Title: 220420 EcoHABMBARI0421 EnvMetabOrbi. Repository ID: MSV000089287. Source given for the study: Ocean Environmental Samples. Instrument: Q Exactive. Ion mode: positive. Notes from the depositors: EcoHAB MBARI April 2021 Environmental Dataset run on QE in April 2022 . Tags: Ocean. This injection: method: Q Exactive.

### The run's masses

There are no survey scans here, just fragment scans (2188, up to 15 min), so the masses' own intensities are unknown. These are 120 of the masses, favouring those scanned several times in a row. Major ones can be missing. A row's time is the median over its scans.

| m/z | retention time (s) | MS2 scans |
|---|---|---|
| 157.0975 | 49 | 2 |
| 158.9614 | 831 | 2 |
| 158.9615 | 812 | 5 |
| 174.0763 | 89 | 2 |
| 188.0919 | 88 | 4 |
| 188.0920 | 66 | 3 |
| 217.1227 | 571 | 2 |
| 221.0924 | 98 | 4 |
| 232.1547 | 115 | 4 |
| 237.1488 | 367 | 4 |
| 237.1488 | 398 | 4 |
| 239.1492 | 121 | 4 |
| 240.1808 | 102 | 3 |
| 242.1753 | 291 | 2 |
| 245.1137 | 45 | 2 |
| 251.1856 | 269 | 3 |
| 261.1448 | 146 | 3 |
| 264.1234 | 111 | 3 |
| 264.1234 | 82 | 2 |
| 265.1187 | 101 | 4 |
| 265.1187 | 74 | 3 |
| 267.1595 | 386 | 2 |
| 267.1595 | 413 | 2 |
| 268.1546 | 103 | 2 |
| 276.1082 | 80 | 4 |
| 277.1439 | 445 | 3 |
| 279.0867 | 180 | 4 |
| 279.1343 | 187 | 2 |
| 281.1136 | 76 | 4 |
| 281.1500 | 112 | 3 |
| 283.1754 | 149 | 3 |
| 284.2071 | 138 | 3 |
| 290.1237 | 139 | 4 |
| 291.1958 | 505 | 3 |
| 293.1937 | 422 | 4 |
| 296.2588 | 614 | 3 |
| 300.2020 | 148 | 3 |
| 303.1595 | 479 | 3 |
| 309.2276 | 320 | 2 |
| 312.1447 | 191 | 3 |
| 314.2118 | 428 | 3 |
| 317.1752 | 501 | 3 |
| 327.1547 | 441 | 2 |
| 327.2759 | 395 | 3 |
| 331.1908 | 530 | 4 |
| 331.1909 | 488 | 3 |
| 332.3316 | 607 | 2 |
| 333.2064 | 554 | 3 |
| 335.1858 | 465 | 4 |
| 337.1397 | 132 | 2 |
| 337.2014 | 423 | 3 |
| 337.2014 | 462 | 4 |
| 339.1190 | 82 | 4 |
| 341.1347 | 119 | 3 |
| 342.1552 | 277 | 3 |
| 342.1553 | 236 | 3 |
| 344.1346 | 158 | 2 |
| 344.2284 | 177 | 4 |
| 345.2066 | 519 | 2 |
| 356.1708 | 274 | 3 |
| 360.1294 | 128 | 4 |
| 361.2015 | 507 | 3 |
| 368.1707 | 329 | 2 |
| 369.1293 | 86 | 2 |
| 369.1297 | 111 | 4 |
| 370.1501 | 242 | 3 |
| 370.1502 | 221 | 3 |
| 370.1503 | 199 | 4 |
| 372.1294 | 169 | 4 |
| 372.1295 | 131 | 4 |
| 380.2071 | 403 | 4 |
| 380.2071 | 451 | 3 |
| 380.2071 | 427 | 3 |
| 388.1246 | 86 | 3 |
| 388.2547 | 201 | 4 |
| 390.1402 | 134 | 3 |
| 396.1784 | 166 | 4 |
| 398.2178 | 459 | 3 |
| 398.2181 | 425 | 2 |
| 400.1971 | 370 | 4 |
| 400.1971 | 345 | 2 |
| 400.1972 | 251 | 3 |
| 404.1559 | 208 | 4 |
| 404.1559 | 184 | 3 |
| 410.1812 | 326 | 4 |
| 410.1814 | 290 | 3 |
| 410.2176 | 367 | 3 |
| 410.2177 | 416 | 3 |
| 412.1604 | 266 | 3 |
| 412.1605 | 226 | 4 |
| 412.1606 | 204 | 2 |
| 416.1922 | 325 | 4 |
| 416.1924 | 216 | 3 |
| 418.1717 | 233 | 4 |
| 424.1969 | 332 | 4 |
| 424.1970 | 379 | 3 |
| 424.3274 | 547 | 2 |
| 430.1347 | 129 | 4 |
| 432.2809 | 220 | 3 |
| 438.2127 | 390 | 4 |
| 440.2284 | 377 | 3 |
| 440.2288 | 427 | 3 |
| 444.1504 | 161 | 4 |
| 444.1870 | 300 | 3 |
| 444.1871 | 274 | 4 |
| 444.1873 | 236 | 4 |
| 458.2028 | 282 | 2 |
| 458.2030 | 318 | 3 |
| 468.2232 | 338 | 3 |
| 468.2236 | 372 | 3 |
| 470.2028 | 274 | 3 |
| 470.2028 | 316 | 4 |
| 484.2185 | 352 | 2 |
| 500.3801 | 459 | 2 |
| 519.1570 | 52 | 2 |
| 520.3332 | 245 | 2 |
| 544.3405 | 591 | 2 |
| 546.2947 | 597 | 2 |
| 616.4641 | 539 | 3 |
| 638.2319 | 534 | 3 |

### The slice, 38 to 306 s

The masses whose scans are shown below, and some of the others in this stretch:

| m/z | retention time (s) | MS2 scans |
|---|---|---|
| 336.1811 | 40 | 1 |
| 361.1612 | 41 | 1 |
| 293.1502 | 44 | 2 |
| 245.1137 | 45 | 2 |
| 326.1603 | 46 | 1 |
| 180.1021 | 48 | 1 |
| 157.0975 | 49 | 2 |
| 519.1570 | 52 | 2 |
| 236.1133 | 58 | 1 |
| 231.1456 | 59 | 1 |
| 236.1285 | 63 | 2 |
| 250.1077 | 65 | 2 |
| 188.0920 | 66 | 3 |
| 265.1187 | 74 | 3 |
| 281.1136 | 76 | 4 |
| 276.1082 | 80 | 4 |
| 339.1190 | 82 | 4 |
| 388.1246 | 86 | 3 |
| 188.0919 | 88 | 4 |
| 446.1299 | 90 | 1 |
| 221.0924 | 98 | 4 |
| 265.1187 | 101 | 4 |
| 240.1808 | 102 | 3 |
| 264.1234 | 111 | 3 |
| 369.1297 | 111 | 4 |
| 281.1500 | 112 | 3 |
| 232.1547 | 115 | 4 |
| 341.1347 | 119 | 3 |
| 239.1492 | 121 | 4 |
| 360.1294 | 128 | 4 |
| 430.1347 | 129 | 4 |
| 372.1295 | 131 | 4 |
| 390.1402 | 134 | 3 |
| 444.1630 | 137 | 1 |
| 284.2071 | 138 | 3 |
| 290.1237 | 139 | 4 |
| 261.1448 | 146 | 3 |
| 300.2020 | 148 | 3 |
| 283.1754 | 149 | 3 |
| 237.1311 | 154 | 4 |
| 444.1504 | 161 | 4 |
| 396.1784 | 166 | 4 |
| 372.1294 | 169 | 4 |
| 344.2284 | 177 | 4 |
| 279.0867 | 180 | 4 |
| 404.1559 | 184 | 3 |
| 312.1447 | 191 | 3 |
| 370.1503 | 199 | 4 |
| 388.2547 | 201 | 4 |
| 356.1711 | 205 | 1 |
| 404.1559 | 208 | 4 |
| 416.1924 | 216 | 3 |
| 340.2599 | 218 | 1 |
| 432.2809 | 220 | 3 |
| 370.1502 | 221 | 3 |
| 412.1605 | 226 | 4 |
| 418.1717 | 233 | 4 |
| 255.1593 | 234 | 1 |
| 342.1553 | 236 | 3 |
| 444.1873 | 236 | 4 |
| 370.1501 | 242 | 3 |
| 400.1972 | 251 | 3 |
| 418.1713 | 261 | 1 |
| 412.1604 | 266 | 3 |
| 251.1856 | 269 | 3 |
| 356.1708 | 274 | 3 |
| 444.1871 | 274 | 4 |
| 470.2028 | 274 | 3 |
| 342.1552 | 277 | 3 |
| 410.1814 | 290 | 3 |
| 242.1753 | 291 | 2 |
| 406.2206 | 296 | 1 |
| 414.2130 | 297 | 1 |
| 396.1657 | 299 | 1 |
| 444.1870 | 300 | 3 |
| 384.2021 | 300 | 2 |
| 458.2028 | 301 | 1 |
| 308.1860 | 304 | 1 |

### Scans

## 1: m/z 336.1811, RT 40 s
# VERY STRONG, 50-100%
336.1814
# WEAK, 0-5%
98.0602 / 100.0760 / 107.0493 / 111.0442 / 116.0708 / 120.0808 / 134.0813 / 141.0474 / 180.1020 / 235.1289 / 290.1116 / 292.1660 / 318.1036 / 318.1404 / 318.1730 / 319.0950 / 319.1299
Tentative composition C18H26NO5+.

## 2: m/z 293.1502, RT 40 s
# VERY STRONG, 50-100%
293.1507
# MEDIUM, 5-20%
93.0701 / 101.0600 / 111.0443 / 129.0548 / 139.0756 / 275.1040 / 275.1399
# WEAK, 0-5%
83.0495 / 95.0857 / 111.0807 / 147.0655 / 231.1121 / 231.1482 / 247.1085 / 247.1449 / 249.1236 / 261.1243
Composition C15H21N2O4+; not identified further.

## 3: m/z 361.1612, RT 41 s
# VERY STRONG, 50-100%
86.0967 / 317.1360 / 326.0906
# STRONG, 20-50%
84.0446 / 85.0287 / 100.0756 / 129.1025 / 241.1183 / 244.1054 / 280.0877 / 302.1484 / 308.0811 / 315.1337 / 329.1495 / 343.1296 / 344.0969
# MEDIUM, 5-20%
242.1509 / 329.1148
C15H25N2O8+; most likely C15H24N2O8 as [M+H]+. No structure assigned. This scan alone may not settle the call.
Structure candidates for C15H24N2O8 [M+H]+, most likely first:
  COC1=C(NC(C(=O)O)C(C)O)CC(O)(CO)CC1=NC=C(O)CO (in silico) 12%
  COC1=C(NCC(C)=O)CC(O)(CO)C(O)C1=NC(C(=O)O)C(C)O 5%
  other 83%

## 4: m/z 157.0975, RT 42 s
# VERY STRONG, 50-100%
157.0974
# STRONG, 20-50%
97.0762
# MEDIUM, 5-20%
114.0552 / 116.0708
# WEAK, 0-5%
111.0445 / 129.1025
Composition C7H13N2O2+; not identified further.

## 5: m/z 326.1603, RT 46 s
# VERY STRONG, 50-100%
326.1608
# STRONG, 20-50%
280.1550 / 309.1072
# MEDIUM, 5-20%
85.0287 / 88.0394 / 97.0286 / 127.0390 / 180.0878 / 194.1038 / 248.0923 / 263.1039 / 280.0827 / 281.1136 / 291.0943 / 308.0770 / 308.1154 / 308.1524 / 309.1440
Mass differences fit CH2O2 to 280.1550. Composition C16H24NO6+; not identified further.

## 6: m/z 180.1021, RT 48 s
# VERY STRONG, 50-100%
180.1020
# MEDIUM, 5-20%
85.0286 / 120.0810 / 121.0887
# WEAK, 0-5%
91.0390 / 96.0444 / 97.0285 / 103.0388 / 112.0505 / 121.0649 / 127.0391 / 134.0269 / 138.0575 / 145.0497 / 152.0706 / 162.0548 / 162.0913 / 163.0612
Level 4: C10H14NO2+.

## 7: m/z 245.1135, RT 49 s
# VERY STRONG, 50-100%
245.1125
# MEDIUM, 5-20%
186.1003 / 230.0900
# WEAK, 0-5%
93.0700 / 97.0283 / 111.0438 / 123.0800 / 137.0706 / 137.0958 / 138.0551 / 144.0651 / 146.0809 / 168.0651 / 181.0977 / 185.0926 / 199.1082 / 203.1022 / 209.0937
[M+H]+ of C10H16N2O5: palythine, COC1C(=N)CC(O)(CO)CC1=NCC(=O)O.
Structure candidates for C10H16N2O5 [M+H]+, most likely first:
  palythine, COC1C(=N)CC(O)(CO)CC1=NCC(=O)O 97%
  other 3%

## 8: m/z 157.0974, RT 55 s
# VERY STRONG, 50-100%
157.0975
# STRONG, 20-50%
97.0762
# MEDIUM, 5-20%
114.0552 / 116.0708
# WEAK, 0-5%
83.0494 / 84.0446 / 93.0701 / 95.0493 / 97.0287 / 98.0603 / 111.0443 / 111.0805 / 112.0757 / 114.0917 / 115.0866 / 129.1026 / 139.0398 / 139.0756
Composition C7H13N2O2+; not identified further.

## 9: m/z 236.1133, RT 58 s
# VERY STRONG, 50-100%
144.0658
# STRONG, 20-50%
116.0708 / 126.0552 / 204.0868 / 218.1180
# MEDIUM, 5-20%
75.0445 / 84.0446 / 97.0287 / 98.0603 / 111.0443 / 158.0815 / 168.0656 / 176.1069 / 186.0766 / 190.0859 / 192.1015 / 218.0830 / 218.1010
C9H18NO6+; most likely C9H17NO6 as [M+H]+. No structure assigned.
Structure candidates for C9H17NO6 [M+H]+, most likely first:
  Methyl 2-acetamido-2-deoxy-glucopyranoside, COC1OC(CO)C(O)C(O)C1NC(C)=O 7%
  COC1C(O)C(CO)OC(O)C1NC(C)=O 5%
  other 88%

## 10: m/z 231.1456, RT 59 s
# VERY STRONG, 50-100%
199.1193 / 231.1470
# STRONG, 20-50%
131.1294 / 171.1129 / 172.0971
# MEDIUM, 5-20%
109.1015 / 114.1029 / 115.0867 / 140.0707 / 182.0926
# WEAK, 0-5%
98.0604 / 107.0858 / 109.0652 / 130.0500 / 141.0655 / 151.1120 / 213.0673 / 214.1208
C9H19N4O3+; most likely C9H18N4O3 as [M+H]+. No structure assigned.

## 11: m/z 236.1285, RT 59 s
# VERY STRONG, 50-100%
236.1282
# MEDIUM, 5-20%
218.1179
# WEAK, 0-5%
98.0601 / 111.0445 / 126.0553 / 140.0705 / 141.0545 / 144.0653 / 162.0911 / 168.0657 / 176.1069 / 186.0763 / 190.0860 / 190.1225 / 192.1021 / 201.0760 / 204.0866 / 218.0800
Composition C13H18NO3+; not identified further.

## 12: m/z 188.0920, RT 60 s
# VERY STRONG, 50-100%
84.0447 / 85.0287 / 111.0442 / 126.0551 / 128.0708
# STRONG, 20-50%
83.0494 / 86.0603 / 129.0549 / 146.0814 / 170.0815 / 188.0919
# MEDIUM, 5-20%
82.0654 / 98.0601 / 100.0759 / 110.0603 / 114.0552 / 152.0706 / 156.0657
Composition C8H14NO4+; not identified further.

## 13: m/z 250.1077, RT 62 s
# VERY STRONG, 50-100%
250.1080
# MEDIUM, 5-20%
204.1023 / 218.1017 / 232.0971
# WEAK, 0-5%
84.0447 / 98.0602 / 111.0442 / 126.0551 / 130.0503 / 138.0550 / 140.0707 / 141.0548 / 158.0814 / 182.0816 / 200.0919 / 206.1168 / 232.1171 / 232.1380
Composition C13H16NO4+; not identified further.

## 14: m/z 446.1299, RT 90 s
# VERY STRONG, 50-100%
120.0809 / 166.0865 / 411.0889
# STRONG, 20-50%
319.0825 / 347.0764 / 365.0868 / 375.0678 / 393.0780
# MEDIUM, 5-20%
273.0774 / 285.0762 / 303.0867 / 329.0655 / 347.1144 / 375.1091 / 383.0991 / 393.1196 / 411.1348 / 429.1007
Tentative composition C18H24NO12+.

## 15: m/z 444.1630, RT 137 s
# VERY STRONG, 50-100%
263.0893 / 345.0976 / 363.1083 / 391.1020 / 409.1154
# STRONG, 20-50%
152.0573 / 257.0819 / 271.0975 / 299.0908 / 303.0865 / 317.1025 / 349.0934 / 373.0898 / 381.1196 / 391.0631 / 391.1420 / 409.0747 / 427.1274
No annotation.

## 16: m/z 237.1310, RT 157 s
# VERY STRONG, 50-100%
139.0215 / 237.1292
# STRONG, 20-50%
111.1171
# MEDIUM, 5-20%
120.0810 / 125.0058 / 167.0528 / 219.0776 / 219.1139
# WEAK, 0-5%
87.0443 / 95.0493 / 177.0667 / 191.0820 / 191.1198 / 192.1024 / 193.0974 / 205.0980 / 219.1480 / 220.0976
Small ions: 111.1171 C8H15+. Candidate ion formulas, none certain: C14H21OS+, score 0.43.

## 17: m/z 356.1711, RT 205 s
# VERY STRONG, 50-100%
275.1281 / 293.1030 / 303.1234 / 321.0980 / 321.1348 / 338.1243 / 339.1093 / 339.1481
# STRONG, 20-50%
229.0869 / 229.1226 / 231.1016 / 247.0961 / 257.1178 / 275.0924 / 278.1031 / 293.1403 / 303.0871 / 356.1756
Mass differences fit H2O + NH3 to 321.1348. Composition C17H26NO7+; not identified further.

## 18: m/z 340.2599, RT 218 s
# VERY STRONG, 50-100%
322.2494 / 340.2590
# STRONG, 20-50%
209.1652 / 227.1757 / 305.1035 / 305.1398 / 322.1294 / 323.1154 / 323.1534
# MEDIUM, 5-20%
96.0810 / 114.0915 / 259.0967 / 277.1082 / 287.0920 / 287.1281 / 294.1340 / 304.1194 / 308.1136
Mass differences fit H2O to 322.2494. Tentative composition C18H34N3O3+. The call may need more than this one scan.

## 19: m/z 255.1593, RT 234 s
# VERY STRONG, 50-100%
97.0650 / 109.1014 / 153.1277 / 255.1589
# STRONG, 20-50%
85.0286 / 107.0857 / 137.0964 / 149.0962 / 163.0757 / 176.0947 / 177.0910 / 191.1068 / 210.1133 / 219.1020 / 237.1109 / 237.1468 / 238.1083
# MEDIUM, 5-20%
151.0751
Mass differences fit C6H10O4 to 109.1014. C14H23O4+; most likely C14H22O4 as [M+H]+. No structure assigned.

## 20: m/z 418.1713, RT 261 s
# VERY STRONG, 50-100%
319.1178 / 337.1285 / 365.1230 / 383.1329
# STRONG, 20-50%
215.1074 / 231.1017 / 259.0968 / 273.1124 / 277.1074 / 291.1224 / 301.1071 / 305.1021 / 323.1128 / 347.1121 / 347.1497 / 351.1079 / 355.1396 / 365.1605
Composition C18H28NO10+; not identified further.

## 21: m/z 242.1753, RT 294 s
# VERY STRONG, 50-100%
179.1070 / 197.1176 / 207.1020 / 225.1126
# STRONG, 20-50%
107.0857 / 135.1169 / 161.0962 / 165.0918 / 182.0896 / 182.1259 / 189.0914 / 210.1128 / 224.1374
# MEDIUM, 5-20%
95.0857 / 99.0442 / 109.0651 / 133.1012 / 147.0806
Mass differences fit C2H7N to 197.1176. Tentative composition C13H24NO3+.

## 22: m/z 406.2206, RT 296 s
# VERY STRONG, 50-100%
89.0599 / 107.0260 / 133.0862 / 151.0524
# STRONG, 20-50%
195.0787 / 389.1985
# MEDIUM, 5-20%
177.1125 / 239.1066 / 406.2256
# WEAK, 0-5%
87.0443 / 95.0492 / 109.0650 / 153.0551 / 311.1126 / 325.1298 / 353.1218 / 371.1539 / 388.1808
Tentatively OCCOCCOCCOCCOCCOCCOCCOCCCl (C16H33ClO8, [M+NH4]+).
Structure candidates for C16H33ClO8 [M+NH4]+, most likely first:
  OCCOCCOCCOCCOCCOCCOCCOCCCl 67%
  other 33%

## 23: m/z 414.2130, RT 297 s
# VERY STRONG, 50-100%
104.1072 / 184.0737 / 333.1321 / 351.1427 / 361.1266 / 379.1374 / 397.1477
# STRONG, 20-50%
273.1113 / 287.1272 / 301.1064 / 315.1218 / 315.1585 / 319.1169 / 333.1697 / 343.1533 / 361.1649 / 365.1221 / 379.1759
Mass differences fit H2O + NH3 to 379.1759. Small ions: 104.1072 C5H14NO+. Commonly read as 104.1072 (choline), though other structures fit.

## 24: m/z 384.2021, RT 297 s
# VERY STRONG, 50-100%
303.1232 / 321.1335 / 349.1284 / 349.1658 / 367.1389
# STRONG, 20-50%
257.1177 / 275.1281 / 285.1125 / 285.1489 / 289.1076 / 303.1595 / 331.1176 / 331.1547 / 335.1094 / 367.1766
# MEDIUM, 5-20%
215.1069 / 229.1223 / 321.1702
Mass differences fit NH3 to 367.1766, H2O + NH3 to 349.1658. C19H30NO7+; most likely C19H26O7 as [M+NH4]+. No structure assigned.

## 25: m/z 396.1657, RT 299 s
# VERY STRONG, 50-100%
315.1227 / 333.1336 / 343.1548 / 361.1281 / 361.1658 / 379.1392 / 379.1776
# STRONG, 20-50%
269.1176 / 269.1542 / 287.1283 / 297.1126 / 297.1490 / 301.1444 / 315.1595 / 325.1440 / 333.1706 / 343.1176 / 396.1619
Mass differences fit NH3 to 379.1392, H2O + NH3 to 361.1281. C19H26NO8+; most likely C19H22O8 as [M+NH4]+. No structure assigned.

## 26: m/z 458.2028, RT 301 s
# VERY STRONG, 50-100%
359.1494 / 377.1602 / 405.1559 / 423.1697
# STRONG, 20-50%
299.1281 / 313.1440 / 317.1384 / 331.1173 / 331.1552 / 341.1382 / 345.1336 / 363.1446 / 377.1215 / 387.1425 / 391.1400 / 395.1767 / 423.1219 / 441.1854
C21H32NO10+; most likely C21H28O10 as [M+NH4]+. No structure assigned.

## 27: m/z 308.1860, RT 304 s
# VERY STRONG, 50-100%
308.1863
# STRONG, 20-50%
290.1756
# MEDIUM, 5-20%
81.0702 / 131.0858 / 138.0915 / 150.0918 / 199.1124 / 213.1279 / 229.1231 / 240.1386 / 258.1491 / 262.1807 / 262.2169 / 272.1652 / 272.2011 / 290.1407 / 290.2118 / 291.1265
Mass differences fit H2O to 290.1756, 2 H2O to 272.1652, CH2O2 to 262.1807. C17H26NO4+; most likely C17H25NO4 as [M+H]+. No structure assigned.
Structure candidates for C17H25NO4 [M+H]+, most likely first:
  CN1CCC23C4OC5C(O)CCC(CC1C2(O)CCC4=O)C53 7%
  COC1=C(C)CC2CC(O)C34OC3CCNCCCC24C1=O (in silico) 4%
  other 89%

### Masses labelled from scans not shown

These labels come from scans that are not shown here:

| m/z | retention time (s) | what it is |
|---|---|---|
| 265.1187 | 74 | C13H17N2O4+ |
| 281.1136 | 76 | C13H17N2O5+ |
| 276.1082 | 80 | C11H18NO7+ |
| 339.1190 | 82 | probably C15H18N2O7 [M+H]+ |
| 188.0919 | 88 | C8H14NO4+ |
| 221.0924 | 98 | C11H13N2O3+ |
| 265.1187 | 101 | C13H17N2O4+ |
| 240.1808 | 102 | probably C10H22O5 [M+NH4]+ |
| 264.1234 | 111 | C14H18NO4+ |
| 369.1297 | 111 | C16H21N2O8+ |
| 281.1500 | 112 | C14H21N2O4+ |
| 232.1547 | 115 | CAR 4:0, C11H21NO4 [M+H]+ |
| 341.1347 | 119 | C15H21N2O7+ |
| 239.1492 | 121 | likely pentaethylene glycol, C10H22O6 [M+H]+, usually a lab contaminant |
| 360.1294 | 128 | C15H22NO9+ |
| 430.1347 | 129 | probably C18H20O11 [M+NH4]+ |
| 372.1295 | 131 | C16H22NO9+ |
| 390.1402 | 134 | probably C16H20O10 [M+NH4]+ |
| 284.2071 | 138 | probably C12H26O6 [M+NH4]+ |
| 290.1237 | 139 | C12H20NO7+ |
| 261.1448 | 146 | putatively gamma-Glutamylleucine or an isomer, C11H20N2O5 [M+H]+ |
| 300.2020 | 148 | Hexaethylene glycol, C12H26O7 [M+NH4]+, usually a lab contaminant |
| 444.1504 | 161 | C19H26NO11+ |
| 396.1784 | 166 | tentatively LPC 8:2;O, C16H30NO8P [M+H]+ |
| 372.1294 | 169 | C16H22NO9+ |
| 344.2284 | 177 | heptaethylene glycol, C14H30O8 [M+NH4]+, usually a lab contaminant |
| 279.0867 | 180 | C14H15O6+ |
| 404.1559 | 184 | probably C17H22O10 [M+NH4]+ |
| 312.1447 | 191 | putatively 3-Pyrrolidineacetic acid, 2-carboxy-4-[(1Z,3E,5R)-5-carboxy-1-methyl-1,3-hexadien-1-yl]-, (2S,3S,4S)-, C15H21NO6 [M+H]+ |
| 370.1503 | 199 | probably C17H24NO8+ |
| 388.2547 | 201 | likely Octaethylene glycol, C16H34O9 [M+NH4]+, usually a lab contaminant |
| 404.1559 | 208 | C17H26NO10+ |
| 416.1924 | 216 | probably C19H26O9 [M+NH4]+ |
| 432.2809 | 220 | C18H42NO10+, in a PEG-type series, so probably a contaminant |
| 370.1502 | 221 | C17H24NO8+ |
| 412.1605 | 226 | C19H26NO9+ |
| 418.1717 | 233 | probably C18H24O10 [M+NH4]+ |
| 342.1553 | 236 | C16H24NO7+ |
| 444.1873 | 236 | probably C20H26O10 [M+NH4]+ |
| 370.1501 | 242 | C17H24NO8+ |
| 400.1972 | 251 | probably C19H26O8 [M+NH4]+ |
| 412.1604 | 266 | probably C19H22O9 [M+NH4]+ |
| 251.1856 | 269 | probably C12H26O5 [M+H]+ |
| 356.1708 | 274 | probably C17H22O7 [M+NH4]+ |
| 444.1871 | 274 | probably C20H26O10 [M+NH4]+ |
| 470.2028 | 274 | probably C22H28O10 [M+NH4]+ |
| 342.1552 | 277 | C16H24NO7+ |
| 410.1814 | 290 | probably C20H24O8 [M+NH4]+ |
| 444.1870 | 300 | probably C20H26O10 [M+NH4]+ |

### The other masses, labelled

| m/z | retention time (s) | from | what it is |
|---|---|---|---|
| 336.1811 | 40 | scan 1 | tentatively C18H26NO5+ |
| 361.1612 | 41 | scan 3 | probably C15H24N2O8 [M+H]+ |
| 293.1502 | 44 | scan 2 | C15H21N2O4+ |
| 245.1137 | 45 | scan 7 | palythine, C10H16N2O5 [M+H]+ |
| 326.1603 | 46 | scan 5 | C16H24NO6+ |
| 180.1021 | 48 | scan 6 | C10H14NO2+ |
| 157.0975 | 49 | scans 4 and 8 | C7H13N2O2+ |
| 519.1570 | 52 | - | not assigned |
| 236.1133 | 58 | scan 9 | probably C9H17NO6 [M+H]+ |
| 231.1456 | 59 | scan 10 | probably C9H18N4O3 [M+H]+ |
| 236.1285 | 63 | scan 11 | C13H18NO3+ |
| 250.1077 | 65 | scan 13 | C13H16NO4+ |
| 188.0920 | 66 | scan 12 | C8H14NO4+ |
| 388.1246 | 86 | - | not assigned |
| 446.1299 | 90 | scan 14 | tentatively C18H24NO12+ |
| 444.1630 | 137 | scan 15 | not assigned |
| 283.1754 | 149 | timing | probably [M+H]+ of the molecule that gives 300.2020 (Hexaethylene glycol), usually a lab contaminant |
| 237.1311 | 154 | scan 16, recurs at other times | not assigned (perhaps background, or a peak's tail) |
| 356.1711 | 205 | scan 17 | probably C17H26NO7+ |
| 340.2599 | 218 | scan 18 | tentatively C18H34N3O3+ |
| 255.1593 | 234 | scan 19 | probably C14H22O4 [M+H]+ |
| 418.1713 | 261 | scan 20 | C18H28NO10+ |
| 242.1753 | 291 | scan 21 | tentatively C13H24NO3+ |
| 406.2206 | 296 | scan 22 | tentatively OCCOCCOCCOCCOCCOCCOCCOCCCl, C16H33ClO8 [M+NH4]+, usually a lab contaminant |
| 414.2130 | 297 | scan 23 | not assigned |
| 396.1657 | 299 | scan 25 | probably C19H22O8 [M+NH4]+ |
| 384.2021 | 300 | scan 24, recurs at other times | probably C19H26O7 [M+NH4]+ (perhaps background, or a peak's tail) |
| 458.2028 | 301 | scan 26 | probably C21H28O10 [M+NH4]+ |
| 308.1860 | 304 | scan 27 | probably C17H25NO4 [M+H]+ |

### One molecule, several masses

- At 148 s, 2 masses probably come from one molecule, Hexaethylene glycol (C12H26O7), usually a lab contaminant: 300.2020 [M+NH4]+ and 283.1754 [M+H]+.